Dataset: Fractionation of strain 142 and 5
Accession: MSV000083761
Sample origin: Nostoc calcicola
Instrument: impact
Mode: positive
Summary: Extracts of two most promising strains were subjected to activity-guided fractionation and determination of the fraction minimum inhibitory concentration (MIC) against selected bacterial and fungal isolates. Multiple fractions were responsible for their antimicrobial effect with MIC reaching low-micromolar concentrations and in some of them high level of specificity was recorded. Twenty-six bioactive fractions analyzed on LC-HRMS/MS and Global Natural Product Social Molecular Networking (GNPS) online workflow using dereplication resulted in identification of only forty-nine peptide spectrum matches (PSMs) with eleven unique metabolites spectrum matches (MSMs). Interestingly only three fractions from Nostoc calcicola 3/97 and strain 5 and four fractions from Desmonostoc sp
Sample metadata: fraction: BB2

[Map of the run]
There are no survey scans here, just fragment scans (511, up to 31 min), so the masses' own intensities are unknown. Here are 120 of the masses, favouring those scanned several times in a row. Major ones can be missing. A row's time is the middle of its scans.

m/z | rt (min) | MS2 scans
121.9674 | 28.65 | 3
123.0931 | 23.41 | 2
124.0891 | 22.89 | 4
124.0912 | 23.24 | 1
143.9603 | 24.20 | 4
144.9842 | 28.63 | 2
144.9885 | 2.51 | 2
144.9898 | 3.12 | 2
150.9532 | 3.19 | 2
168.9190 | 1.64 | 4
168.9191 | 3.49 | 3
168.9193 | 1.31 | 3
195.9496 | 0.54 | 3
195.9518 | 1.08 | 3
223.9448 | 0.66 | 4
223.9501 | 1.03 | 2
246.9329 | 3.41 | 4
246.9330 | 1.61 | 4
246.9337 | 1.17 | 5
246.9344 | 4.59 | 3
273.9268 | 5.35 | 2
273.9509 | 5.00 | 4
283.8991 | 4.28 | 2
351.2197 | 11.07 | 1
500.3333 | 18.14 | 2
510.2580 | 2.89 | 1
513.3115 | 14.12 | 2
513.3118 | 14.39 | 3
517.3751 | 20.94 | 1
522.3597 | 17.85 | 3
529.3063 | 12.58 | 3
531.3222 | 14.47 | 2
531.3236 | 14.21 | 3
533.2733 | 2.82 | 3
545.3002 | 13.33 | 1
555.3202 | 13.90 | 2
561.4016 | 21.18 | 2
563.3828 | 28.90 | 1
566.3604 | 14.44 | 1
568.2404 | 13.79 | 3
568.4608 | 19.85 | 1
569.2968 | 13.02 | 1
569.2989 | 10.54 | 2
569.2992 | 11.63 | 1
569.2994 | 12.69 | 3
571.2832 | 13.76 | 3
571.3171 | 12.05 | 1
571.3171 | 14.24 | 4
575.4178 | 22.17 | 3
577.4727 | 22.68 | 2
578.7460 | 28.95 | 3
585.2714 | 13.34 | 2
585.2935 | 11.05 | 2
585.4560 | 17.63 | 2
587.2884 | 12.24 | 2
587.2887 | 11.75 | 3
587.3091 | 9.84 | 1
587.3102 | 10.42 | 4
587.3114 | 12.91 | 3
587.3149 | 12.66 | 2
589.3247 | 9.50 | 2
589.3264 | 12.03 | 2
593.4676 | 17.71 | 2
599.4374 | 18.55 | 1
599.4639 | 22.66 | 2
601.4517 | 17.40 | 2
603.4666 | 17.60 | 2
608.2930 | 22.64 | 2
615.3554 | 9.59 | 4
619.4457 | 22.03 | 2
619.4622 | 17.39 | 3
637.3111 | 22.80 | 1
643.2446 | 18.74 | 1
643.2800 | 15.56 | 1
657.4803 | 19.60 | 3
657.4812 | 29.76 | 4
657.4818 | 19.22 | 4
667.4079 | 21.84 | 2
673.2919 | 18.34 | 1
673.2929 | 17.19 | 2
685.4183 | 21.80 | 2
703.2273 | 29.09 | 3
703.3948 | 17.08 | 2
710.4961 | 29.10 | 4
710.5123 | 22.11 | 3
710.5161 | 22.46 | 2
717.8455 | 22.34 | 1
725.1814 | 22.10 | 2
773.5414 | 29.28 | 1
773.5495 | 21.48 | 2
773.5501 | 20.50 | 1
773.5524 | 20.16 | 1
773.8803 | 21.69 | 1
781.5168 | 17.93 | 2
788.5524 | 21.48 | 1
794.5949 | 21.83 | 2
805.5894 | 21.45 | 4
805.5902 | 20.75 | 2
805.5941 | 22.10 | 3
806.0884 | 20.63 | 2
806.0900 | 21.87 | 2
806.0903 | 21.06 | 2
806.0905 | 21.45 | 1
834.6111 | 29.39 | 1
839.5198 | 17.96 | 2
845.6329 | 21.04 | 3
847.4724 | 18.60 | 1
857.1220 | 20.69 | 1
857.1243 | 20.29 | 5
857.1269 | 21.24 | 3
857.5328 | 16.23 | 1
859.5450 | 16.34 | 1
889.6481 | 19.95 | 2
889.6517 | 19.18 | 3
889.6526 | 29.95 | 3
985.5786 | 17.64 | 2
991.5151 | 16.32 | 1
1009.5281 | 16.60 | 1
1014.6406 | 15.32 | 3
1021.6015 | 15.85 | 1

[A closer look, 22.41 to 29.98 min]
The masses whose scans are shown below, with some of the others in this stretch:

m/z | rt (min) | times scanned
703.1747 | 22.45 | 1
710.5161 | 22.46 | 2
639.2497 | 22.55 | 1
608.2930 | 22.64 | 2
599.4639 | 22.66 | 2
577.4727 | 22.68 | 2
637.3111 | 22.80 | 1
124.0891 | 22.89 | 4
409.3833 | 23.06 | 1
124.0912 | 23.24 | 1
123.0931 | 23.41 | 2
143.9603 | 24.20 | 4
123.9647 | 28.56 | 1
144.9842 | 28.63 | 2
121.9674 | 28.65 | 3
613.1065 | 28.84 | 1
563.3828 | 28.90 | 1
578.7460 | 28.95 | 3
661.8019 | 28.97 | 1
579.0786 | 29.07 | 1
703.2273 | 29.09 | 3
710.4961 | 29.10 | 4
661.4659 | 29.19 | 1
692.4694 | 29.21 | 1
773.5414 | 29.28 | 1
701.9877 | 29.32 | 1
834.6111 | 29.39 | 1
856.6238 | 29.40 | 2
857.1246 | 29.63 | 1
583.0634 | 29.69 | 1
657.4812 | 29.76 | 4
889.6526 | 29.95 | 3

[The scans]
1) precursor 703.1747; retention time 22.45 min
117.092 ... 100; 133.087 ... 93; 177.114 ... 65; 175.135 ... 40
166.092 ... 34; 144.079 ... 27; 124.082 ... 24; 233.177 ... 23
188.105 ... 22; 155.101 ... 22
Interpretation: No confident match or formula.

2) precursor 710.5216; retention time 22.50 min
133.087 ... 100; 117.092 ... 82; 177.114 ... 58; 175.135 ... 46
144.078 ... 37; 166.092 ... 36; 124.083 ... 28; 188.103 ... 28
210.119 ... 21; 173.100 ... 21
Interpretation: No annotation.

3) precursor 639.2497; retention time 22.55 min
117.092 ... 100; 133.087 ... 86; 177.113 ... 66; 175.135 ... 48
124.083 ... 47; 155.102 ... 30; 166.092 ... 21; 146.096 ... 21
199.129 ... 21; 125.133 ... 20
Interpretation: Small ions: 125.133 C9H17+.

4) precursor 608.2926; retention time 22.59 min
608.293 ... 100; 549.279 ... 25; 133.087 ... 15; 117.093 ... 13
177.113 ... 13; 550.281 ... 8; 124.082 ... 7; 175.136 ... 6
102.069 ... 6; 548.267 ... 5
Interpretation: Mass differences fit C2H4O2 to 548.267.

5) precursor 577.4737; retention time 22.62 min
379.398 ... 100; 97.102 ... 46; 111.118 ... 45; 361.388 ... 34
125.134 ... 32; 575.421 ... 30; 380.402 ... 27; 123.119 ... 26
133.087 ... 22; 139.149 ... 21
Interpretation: Tentatively CC(O)CCCCCCCCCCCCCCCCCCCCCC(O)CCOC1OC(CO)C(O)C(O)C1O or a related isomer (C32H64O8, [M+H]+). Likely class: Fatty Acyls.
Candidates for C32H64O8 [M+H]+, with the chance of each: 0.24 CC(O)CCCCCCCCCCCCCCCCCCCCCC(O)CCOC1OC(CO)C(O)C(O)C1O; 0.76 none of these
Peaks: m/z 379.398 C26H51O+; m/z 139.149 C10H19+; m/z 125.134 C9H17+; m/z 123.119 C9H15+; m/z 111.118 C8H15+; m/z 97.102 C7H13+

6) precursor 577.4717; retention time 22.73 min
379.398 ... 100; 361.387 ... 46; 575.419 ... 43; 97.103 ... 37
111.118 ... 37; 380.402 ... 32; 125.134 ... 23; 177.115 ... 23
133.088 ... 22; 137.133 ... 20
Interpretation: Tentatively CC(O)CCCCCCCCCCCCCCCCCCCCCC(O)CCOC1OC(CO)C(O)C(O)C1O or a related isomer (C32H64O8, [M+H]+). Likely class: Fatty Acyls.
Candidates for C32H64O8 [M+H]+, with the chance of each: 0.24 CC(O)CCCCCCCCCCCCCCCCCCCCCC(O)CCOC1OC(CO)C(O)C(O)C1O; 0.76 none of these
Peaks: m/z 379.398 C26H51O+; m/z 137.133 C10H17+; m/z 125.134 C9H17+; m/z 111.118 C8H15+; m/z 97.103 C7H13+

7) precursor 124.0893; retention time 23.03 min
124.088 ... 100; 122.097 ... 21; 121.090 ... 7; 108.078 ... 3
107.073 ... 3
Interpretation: Tentative composition C6H10N3+.

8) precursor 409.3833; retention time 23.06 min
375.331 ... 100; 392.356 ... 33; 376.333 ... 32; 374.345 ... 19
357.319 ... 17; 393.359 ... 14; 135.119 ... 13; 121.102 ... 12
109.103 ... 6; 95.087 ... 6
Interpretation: Tentative composition C30H49+. This spectrum alone may not be enough to confirm it. Much of the strong signal is not assigned to this ion.

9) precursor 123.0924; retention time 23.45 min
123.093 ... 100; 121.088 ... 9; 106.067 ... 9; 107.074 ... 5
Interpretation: Tentative composition C7H11N2+.
Peaks: m/z 106.067 C7H8N+ (NH3 lost)

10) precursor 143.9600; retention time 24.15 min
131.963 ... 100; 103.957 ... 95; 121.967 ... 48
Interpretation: Likely inorganic or metal-containing ion.

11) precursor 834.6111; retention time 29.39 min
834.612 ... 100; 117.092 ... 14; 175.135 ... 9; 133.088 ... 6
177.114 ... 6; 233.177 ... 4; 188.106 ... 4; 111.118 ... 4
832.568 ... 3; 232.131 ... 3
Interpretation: Small ions: 111.118 C8H15+.

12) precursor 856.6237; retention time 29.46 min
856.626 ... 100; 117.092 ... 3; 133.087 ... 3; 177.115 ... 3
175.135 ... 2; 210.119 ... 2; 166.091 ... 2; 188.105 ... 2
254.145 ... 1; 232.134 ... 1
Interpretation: Unknown.

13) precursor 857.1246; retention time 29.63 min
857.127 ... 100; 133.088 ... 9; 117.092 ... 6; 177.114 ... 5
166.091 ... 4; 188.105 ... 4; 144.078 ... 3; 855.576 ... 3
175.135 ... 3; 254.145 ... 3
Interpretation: Not annotated.

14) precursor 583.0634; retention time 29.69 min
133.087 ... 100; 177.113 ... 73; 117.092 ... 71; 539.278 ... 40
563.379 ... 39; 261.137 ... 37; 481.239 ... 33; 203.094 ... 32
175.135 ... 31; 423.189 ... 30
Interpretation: Unassigned.

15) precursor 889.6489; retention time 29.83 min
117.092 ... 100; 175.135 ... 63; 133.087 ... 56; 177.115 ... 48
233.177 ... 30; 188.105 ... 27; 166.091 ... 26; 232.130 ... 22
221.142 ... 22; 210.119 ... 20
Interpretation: C45H93O16+; most likely C45H92O16 as [M+H]+. No structure assigned. Likely class: Organooxygen compounds.
Candidates for C45H92O16 [M+H]+, with the chance of each: 0.24 CC(O)COC(C)COC(C)COC(C)COC(C)COC(C)COC(C)COC(C)COC(C)COC(C)COC(C)COC(C)COC(C)COC(C)COC(C)CO; 0.76 none of these
Peaks: m/z 175.135 C9H19O3+; m/z 117.092 C6H13O2+

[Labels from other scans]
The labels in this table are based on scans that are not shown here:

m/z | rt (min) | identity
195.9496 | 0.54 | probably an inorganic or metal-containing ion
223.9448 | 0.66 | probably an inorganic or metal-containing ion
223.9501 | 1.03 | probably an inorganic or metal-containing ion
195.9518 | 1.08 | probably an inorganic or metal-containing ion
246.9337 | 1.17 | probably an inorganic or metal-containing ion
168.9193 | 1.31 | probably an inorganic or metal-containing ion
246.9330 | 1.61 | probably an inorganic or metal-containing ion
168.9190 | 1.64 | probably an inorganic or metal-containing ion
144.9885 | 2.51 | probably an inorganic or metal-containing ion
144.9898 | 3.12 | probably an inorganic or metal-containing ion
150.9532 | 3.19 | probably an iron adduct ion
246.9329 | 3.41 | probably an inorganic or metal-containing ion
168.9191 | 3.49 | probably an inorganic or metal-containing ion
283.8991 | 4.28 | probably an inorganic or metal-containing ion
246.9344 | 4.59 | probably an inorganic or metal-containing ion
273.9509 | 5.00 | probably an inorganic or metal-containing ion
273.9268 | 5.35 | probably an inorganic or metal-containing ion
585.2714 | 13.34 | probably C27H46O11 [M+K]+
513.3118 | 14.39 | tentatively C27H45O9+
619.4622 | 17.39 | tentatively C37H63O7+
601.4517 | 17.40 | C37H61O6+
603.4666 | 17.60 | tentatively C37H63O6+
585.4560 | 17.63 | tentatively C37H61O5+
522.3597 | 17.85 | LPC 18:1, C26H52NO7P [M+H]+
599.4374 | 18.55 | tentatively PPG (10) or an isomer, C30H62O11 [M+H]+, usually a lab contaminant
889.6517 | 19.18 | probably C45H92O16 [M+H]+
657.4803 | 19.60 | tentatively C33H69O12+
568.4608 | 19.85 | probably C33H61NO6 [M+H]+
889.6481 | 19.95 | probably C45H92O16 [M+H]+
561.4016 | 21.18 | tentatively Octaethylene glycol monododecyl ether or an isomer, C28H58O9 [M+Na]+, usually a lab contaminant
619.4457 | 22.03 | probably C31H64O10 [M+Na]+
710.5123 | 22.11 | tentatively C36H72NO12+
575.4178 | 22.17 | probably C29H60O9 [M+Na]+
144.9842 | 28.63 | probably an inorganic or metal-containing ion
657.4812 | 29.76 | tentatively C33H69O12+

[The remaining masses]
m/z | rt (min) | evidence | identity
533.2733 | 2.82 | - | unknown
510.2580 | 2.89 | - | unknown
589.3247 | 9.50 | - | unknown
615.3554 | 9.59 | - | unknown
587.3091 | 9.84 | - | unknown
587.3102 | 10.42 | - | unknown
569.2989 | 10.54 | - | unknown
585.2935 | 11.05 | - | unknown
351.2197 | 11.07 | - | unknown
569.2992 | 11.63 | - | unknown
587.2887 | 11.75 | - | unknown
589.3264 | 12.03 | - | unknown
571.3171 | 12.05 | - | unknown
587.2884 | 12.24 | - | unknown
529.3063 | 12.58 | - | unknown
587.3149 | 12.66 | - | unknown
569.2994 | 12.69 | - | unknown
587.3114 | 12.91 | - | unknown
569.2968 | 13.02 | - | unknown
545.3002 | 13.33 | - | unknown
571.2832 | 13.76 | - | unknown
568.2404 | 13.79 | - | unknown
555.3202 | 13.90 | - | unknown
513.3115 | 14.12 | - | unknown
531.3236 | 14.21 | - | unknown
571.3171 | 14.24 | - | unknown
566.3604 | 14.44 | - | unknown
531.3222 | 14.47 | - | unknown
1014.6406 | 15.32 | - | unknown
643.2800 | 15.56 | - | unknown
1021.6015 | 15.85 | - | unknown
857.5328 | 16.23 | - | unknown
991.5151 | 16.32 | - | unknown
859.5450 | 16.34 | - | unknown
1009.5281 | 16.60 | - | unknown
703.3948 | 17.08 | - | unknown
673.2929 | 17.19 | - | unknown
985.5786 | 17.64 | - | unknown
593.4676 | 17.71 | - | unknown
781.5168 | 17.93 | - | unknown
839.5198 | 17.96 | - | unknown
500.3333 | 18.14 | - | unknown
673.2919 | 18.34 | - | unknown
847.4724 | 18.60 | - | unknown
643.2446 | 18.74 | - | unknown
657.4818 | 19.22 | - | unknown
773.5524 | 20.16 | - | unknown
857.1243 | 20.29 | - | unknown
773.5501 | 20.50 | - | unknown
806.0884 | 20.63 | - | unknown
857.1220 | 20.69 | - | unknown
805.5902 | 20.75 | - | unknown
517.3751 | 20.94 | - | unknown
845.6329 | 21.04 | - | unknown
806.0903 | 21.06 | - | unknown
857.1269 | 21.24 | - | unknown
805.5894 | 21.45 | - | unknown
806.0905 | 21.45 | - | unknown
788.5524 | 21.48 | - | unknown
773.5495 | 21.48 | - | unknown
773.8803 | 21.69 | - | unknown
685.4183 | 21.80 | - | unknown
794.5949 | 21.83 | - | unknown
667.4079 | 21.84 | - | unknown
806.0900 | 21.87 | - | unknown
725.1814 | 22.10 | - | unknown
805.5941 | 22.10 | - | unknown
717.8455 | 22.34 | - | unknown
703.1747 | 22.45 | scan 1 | unknown
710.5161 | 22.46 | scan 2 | unknown
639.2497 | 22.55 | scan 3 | unknown
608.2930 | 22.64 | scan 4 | unknown
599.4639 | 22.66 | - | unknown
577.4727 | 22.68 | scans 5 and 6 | tentatively CC(O)CCCCCCCCCCCCCCCCCCCCCC(O)CCOC1OC(CO)C(O)C(O)C1O or an isomer, C32H64O8 [M+H]+
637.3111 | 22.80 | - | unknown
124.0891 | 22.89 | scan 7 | tentatively C6H10N3+
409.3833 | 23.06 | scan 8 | tentatively C30H49+ (the spectrum may be mixed)
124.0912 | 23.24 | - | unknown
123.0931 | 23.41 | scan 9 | tentatively C7H11N2+
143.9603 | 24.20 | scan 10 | probably an inorganic or metal-containing ion
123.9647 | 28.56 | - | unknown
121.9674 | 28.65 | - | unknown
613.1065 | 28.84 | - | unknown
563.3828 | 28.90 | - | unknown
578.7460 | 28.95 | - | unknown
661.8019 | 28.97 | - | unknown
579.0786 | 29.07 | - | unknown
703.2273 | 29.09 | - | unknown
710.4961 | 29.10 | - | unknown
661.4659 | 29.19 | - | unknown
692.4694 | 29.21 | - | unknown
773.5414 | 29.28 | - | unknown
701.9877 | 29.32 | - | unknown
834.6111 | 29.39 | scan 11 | unknown
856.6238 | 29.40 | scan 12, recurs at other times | unknown (perhaps background, or a peak's tail)
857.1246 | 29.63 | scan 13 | unknown
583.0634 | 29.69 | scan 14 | unknown
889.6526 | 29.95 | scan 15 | probably C45H92O16 [M+H]+